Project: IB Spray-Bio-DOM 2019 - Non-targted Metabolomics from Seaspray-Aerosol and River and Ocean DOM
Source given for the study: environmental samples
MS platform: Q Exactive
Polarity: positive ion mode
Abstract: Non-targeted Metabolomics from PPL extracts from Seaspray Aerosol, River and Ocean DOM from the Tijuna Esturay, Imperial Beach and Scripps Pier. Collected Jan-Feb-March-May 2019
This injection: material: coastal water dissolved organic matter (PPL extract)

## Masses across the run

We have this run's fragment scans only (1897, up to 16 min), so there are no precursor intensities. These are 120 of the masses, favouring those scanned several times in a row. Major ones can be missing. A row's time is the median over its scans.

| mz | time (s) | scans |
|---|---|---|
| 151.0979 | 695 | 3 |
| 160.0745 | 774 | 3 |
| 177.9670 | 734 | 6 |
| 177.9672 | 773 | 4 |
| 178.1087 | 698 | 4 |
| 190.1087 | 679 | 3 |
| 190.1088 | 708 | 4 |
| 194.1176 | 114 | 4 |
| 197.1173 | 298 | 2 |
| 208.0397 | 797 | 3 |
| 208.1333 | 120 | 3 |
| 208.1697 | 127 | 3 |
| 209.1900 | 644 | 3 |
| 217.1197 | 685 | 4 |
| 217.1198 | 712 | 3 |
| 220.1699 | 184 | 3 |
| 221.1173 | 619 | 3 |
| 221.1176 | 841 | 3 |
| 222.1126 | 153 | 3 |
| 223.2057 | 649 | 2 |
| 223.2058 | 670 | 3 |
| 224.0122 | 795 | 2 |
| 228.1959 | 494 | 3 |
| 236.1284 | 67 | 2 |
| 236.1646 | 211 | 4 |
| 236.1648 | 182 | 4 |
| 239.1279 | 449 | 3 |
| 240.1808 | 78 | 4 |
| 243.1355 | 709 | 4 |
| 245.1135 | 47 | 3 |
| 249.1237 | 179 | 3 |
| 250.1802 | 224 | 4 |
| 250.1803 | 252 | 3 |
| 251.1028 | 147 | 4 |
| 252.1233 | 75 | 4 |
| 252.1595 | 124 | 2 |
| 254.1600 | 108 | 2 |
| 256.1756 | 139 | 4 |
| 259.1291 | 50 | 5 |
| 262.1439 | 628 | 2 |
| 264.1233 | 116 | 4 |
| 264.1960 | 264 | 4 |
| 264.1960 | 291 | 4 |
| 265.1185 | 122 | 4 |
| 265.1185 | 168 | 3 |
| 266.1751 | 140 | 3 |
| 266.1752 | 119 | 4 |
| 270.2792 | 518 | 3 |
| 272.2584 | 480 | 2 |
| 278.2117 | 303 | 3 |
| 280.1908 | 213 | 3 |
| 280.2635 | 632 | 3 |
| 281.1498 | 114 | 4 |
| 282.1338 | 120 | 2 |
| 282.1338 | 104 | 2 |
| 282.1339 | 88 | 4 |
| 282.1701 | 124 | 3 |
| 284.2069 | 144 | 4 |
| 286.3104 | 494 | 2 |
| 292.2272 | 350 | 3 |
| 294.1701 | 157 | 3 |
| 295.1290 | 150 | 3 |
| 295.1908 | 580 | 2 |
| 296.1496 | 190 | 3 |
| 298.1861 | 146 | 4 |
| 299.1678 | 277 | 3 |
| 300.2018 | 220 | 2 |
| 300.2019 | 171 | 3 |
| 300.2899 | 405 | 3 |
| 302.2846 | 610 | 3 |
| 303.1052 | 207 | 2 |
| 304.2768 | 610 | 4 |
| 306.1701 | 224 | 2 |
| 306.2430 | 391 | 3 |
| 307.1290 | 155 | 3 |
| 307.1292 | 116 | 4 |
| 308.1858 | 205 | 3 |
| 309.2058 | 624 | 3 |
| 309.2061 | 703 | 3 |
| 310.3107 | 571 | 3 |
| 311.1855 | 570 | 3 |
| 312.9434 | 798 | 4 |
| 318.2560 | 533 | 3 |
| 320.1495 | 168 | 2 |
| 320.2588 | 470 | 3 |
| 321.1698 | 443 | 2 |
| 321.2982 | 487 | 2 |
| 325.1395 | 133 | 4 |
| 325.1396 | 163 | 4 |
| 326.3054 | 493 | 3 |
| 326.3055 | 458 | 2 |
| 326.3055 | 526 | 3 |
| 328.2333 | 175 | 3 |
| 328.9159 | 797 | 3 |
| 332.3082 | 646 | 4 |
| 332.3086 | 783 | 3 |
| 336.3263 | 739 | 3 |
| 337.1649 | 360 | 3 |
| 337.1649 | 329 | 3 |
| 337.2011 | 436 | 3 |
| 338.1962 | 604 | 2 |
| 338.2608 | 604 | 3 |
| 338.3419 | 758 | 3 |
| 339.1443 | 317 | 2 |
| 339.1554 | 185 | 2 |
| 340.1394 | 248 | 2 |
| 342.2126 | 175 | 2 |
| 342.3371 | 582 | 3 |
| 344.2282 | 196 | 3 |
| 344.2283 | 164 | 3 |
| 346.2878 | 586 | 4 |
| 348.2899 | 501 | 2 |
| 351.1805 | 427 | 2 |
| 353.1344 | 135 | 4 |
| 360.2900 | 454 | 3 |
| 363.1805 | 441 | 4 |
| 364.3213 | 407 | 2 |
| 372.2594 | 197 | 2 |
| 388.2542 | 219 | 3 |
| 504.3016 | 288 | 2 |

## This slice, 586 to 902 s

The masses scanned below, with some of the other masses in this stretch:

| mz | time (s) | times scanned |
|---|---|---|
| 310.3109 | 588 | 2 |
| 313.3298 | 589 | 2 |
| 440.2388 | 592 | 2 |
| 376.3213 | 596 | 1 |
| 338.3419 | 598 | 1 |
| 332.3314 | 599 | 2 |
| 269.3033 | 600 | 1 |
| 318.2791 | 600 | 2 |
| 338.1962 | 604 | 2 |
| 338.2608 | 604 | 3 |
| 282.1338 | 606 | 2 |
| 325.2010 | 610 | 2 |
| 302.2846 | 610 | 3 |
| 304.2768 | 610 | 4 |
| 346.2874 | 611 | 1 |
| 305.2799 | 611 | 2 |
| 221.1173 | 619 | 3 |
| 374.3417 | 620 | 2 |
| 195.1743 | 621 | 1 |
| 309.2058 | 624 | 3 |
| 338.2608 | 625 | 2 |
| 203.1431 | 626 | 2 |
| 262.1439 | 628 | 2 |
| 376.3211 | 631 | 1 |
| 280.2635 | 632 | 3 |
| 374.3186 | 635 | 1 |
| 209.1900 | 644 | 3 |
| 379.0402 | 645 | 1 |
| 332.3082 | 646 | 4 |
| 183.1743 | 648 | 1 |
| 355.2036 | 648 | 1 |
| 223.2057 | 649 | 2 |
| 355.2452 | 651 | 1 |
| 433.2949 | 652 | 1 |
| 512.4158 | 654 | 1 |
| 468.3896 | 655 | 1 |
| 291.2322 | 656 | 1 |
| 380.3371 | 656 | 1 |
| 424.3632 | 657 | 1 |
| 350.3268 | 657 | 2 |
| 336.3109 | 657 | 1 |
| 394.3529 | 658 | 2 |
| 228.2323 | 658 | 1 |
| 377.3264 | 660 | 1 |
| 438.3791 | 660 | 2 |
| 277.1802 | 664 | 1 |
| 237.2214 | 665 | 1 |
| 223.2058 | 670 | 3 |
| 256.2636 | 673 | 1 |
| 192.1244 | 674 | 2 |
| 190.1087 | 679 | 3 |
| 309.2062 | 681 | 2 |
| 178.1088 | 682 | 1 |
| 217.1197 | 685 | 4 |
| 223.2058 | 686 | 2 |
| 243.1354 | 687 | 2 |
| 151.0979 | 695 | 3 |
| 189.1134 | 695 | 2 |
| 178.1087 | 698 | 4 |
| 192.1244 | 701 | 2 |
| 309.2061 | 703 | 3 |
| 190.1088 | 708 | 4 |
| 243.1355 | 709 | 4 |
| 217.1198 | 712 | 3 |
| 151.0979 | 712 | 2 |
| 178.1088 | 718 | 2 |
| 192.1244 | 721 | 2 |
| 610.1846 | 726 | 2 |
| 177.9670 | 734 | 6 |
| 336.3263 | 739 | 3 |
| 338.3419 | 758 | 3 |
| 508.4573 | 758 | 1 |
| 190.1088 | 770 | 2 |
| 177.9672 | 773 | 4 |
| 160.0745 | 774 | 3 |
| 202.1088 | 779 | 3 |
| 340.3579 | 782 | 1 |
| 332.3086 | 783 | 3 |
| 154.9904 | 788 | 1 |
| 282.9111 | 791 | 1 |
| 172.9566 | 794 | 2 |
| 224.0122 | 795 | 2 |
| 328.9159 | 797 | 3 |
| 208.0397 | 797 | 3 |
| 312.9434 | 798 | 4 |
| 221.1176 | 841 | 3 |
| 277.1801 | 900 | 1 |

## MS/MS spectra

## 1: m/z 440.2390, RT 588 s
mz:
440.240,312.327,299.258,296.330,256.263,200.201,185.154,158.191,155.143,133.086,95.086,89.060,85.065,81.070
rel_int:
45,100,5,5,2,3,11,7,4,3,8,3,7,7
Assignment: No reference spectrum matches. Formula: undetermined. Fragments with one fitting formula: 158.191 C10H24N+, 95.086 C7H11+, 85.065 C5H9O+, 81.070 C6H9+.

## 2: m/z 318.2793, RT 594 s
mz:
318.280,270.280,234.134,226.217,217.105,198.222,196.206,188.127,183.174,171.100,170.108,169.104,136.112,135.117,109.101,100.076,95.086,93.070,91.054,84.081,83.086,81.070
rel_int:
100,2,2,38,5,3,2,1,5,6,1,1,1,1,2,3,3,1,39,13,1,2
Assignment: Likely formula C21H36NO ([M]+, ion C21H36NO+). Estimated probability 0.80. Likely class: Benzene and substituted derivatives.
Ranked candidates for C21H36NO [M]+:
CCCCCCC(=O)CCCCC[N+](C)(C)Cc1ccccc1 (in silico): 0.18
something else: 0.82

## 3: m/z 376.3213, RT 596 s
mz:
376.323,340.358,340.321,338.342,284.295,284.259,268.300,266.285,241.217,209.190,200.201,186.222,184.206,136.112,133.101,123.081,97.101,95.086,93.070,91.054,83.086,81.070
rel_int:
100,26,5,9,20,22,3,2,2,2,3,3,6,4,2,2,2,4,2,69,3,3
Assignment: Likely formula C24H42NO2 ([M]+, ion C24H42NO2+). Estimated probability 0.95.
Ranked candidates for C24H42NO2 [M]+:
C[N+](C)(CCCCCCCCCCCCCCC(=O)O)Cc1ccccc1 (in silico): 0.17
something else: 0.83

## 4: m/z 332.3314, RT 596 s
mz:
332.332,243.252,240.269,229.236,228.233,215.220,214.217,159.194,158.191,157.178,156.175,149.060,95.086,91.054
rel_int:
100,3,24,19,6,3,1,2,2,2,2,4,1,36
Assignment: Tentatively Benzyl-dimethyl-tetradecylammonium, CCCCCCCCCCCCCC[N+](C)(C)Cc1ccccc1 or a related isomer (C23H42N, [M]+). Estimated probability 0.67. Likely class: Benzene and substituted derivatives. This scan alone may not settle the call.

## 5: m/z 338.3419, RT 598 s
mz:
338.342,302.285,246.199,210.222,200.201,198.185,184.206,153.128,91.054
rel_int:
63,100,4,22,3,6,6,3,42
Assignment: Composition C22H44NO+; not identified further. Another ion of the same compound would help confirm this.

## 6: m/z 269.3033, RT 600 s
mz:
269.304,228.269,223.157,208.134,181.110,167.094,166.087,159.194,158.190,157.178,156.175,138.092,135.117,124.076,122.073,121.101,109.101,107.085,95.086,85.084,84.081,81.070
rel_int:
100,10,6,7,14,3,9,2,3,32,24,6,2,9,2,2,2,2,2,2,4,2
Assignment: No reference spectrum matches. Formula: undetermined.

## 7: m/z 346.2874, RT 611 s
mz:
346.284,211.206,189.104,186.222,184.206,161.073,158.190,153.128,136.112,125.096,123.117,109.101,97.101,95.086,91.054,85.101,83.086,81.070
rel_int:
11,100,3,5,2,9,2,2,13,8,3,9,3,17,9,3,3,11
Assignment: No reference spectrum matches. Ranked ion formulas (unconfirmed): C20H41ClNO+, score 0.08. Fragments with one fitting formula: 136.112 C9H14N+, 109.101 C8H13+, 95.086 C7H11+, 91.054 C7H7+, 81.070 C6H9+.

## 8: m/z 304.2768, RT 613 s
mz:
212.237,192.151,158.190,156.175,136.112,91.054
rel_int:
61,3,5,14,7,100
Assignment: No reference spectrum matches. Ranked ion formulas (unconfirmed): C18H39ClN+, score 0.12. Fragments with one fitting formula: 158.190 C10H24N+, 156.175 C10H22N+, 91.054 C7H7+.

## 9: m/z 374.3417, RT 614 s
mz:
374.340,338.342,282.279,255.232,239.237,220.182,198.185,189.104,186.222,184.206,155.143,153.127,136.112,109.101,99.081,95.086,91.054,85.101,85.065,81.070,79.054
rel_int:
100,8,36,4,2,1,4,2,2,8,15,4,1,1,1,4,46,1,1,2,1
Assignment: Likely formula C25H44NO ([M]+, ion C25H44NO+). Estimated probability 0.70.
Ranked candidates:
benzyl-hexadecanoyl-dimethylazanium, CCCCCCCCCCCCCCCC(=O)[N+](C)(C)Cc1ccccc1 as [M]+: 0.22
n-benzyloctadecanamide, CCCCCCCCCCCCCCCCCC(=O)NCc1ccccc1 as [M+H]+: 0.07
something else: 0.71

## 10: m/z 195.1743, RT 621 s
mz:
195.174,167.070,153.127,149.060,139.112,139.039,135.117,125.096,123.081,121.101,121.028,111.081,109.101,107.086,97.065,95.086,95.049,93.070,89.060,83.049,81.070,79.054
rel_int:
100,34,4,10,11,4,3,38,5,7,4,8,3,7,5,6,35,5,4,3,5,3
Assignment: Likely formula C13H22O ([M+H]+, ion C13H23O+). Estimated probability 0.96.

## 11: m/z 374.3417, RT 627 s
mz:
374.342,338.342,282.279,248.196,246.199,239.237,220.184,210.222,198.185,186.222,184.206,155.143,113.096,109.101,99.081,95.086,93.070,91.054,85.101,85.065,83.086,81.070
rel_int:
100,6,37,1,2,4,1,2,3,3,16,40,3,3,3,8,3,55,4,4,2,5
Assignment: Composition C25H44NO+; not identified further. Estimated probability 1.00.
Ranked candidates:
benzyl-hexadecanoyl-dimethylazanium, CCCCCCCCCCCCCCCC(=O)[N+](C)(C)Cc1ccccc1 as [M]+: 0.22
n-benzyloctadecanamide, CCCCCCCCCCCCCCCCCC(=O)NCc1ccccc1 as [M+H]+: 0.07
something else: 0.71

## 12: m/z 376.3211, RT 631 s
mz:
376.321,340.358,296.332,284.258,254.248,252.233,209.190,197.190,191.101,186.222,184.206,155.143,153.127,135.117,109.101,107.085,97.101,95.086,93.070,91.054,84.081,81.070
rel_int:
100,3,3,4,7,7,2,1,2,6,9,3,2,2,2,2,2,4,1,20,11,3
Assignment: Composition C24H42NO2+; not identified further. Estimated probability 0.99.

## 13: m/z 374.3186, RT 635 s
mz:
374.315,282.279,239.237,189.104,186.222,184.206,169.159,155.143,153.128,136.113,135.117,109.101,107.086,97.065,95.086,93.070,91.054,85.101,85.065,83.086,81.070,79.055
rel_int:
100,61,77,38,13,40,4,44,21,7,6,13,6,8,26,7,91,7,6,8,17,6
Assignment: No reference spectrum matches. Ranked ion formulas (unconfirmed): C22H45ClNO+, score 0.08. Fragments with one fitting formula: 155.143 C10H19O+, 153.128 C10H17O+, 95.086 C7H11+, 91.054 C7H7+, 81.070 C6H9+.

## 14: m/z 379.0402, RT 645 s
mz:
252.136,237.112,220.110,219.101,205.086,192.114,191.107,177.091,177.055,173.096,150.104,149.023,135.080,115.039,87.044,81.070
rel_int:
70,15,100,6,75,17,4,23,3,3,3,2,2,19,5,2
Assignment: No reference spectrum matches. Formula: undetermined. Fragments with one fitting formula: 115.039 C5H7O3+, 87.044 C4H7O2+.

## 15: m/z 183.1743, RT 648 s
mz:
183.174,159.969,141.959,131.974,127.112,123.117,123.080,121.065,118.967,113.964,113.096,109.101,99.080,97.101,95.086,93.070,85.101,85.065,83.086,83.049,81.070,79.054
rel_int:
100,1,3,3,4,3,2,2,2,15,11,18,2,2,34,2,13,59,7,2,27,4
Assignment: Likely formula C12H22O ([M+H]+, ion C12H23O+). Estimated probability 0.87.
Ranked candidates for C12H22O [M+H]+:
2-methylundec-2-en-4-one, CCCCCCCC(=O)C=C(C)C: 0.18
3-methylundec-2-en-4-one, CC=C(C)C(=O)CCCCCCC: 0.04
something else: 0.78

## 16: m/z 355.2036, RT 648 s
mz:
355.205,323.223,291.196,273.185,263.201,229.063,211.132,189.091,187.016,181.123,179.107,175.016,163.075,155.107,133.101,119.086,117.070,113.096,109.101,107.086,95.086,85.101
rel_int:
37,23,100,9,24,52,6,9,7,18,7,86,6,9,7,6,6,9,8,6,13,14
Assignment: Composition C19H32O4P+; not identified further. This scan alone may not settle the call.

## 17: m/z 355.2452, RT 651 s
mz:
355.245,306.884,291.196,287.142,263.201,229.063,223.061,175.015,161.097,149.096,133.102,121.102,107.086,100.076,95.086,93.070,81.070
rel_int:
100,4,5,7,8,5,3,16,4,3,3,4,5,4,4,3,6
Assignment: Composition C18H36NaO5+; not identified further. Another ion of the same compound would help confirm this.

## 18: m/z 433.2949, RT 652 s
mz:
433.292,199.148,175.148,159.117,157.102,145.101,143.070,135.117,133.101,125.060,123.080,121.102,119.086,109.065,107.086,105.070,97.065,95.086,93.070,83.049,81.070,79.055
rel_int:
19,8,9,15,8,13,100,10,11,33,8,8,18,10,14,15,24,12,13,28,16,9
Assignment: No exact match. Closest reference: testosterone 4-methylvalerate, CC(C)CCC(=O)OC1CCC2C3CCC4=CC(=O)CCC4(C)C3CCC12C ([M+H]+ 387.2894), shifted by +46.0055 (+CH2O2). Likely C26H40O5, observed as [M+H]+. The scaffold is a hypothesis.

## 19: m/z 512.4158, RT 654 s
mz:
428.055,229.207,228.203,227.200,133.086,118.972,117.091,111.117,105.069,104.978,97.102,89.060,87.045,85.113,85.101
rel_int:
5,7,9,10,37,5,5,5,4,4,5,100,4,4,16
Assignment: Tentatively Dodecylheptaglycol, CCCCCCCCCCCCOCCOCCOCCOCCOCCOCCOCCO or a related isomer (C26H54O8, [M+NH4]+). Estimated probability 0.52.

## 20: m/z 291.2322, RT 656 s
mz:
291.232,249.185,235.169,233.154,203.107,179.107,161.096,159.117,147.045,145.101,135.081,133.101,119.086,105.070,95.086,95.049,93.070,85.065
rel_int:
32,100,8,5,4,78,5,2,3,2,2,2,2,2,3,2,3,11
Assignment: Likely formula C19H30O2 ([M+H]+, ion C19H31O2+). Estimated probability 0.73.

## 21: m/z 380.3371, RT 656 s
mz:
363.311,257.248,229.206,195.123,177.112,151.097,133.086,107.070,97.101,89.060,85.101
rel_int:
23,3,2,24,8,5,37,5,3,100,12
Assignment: [M+NH4]+ of C20H42O5; probably 3,6,9,12-Tetraoxatetracosan-1-ol, CCCCCCCCCCCCOCCOCCOCCOCCO or a near isomer. Estimated probability 0.83.

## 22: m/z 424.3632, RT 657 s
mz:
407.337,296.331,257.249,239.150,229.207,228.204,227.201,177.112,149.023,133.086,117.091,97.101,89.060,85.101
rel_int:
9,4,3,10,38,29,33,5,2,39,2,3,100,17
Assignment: Tentatively Laureth-5, CCCCCCCCCCCCOCCOCCOCCOCCOCCO or a related isomer (C22H46O6, [M+NH4]+). This scan alone may not settle the call. Estimated probability 0.66.

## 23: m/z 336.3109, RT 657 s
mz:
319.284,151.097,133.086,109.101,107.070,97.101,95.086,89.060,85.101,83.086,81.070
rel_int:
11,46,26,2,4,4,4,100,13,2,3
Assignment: [M+NH4]+ of C18H38O4; probably Triethylene Glycol Monododecyl Ether, CCCCCCCCCCCCOCCOCCOCCO or a near isomer. Estimated probability 0.72. Likely class: Organooxygen compounds.

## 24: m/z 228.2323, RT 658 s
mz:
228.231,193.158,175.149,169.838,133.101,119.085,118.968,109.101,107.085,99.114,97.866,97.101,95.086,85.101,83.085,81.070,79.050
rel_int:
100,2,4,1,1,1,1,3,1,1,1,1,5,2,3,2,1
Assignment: Composition C14H30NO+; not identified further. Estimated probability 0.95.

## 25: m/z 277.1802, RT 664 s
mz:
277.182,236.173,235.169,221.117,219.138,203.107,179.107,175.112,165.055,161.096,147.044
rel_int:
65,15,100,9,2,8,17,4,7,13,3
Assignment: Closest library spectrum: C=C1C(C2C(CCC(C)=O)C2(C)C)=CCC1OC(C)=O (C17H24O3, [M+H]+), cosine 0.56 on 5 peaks; too weak to name it. Ranked ion formulas (unconfirmed): C17H25O3+, score 0.80. Losses from the precursor: C2H2O to 235.169.

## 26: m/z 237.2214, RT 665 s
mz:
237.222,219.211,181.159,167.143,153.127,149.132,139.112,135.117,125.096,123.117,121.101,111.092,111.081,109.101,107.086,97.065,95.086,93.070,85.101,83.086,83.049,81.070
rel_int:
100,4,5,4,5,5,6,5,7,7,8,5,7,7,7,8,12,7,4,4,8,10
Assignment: Composition C16H29O+; not identified further. Estimated probability 1.00.

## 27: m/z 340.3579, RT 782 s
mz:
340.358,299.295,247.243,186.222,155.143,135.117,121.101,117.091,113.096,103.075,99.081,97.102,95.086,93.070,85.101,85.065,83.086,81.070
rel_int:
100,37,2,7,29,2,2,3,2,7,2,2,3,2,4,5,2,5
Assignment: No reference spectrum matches. Formula: undetermined. Fragments with one fitting formula: 155.143 C10H19O+, 103.075 C5H11O2+, 85.101 C6H13+, 85.065 C5H9O+, 81.070 C6H9+.

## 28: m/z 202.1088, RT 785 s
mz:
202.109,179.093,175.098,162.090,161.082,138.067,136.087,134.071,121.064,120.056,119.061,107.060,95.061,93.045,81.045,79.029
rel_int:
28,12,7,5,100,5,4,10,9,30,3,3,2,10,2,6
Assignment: Composition C10H12N5+; not identified further. Estimated probability 0.99.

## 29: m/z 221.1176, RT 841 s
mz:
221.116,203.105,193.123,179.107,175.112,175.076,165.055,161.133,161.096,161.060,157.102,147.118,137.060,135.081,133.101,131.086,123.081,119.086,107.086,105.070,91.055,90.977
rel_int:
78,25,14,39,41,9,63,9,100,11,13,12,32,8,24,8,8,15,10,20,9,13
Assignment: Likely formula C13H16O3 ([M+H]+, ion C13H17O3+). Estimated probability 0.78.
Ranked candidates for C13H16O3 [M+H]+:
CC(=O)C=CC12OC1(C)C=CC(=O)C2(C)C: 0.21
7-tert-butyl-1-oxaspiro[4.5]deca-6,9-diene-2,8-dione, CC(C)(C)C1=CC2(C=CC1=O)CCC(=O)O2: 0.05
something else: 0.74

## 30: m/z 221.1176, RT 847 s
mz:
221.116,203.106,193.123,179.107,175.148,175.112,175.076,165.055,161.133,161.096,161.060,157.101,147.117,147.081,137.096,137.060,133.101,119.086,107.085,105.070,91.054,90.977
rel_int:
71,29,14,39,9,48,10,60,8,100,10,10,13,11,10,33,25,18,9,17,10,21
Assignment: Composition C13H17O3+; not identified further. Estimated probability 1.00.

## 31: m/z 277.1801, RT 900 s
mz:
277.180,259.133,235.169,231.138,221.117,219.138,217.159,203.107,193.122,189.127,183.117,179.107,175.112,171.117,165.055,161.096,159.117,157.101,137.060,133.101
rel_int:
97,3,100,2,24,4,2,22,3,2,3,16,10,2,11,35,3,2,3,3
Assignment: Composition C17H25O3+; not identified further. Estimated probability 1.00.

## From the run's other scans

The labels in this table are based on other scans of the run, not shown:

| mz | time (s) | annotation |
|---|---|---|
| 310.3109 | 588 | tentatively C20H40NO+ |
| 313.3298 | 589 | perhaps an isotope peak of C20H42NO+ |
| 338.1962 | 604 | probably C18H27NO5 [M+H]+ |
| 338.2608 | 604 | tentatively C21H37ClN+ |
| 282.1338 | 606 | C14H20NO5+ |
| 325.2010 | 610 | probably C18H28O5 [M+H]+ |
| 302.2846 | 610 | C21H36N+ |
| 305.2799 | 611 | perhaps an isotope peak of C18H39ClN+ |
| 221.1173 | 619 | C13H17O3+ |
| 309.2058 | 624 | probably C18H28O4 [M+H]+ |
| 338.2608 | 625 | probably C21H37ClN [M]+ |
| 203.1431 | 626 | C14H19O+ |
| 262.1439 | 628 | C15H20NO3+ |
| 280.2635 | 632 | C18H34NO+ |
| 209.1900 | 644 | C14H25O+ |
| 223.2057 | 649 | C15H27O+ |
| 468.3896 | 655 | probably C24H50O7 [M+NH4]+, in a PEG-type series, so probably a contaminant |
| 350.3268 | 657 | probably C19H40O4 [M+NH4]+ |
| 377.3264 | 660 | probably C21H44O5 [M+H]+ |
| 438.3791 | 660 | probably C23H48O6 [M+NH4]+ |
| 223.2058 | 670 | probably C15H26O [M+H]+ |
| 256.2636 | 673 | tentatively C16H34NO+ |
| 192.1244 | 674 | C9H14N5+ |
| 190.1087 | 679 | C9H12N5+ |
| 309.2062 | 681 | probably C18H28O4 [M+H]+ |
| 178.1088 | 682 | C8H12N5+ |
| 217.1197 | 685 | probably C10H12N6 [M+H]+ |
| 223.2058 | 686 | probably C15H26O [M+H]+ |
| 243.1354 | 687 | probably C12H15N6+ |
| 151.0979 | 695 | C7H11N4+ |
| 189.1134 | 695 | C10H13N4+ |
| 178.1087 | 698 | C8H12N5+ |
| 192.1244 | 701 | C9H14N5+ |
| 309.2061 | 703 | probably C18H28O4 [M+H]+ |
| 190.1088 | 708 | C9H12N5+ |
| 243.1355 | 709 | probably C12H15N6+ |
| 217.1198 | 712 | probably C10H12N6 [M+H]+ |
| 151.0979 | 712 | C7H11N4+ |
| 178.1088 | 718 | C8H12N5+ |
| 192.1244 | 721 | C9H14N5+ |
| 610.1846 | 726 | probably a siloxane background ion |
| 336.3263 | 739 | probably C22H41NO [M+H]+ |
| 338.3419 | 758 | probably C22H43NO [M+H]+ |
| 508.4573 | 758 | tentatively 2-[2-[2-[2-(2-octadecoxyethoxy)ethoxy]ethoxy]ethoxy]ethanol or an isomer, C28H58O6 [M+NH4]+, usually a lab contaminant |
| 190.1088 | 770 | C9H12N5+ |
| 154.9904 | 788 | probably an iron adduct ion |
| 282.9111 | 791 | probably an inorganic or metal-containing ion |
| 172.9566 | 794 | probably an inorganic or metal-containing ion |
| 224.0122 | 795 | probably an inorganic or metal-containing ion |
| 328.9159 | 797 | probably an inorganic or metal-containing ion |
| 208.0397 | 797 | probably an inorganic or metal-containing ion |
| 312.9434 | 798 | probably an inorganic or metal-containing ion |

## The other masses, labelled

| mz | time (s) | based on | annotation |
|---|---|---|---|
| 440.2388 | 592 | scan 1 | unassigned |
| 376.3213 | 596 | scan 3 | probably C24H42NO2 [M]+ |
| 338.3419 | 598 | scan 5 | probably C22H44NO+ |
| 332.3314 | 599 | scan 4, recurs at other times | tentatively Benzyl-dimethyl-tetradecylammonium or an isomer, C23H42N [M]+, usually a lab contaminant (perhaps background, or a peak's tail) |
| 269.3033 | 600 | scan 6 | unassigned |
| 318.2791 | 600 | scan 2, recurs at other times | probably C21H36NO [M]+ (perhaps background, or a peak's tail) |
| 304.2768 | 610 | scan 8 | unassigned |
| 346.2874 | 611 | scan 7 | unassigned |
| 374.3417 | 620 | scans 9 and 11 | probably C25H44NO [M]+ |
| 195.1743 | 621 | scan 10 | probably C13H22O [M+H]+ |
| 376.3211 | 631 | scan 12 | C24H42NO2+ |
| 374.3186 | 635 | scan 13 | unassigned |
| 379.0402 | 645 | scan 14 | unassigned |
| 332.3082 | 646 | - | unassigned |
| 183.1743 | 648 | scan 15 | probably C12H22O [M+H]+ |
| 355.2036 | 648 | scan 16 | probably C19H32O4P+ |
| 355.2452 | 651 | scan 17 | probably C18H36NaO5+ |
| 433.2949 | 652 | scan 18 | probably C26H40O5 [M+H]+ |
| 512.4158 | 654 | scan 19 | tentatively Dodecylheptaglycol or an isomer, C26H54O8 [M+NH4]+, usually a lab contaminant |
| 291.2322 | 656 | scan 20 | probably C19H30O2 [M+H]+ |
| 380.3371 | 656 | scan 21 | likely 3,6,9,12-Tetraoxatetracosan-1-ol or an isomer, C20H42O5 [M+NH4]+, usually a lab contaminant |
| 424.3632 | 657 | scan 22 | tentatively Laureth-5 or an isomer, C22H46O6 [M+NH4]+, usually a lab contaminant |
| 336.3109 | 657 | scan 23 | likely Triethylene Glycol Monododecyl Ether or an isomer, C18H38O4 [M+NH4]+, usually a lab contaminant |
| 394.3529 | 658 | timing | probably [M+NH4]+ of the molecule that gives 377.3264 (C21H44O5) |
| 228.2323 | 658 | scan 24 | C14H30NO+ |
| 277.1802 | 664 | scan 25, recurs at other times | unassigned (perhaps background, or a peak's tail) |
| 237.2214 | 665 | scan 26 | C16H29O+ |
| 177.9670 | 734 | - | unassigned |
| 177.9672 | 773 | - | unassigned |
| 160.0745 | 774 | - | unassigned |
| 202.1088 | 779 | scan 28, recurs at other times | C10H12N5+ (perhaps background, or a peak's tail) |
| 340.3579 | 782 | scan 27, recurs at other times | unassigned (perhaps background, or a peak's tail) |
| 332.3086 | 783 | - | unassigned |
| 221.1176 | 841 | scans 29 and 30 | probably C13H16O3 [M+H]+ |
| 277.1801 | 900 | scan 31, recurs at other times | C17H25O3+ (perhaps background, or a peak's tail) |

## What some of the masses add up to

- At 660 s, 2 masses probably come from one molecule, C21H44O5: 377.3264 [M+H]+ and 394.3529 [M+NH4]+.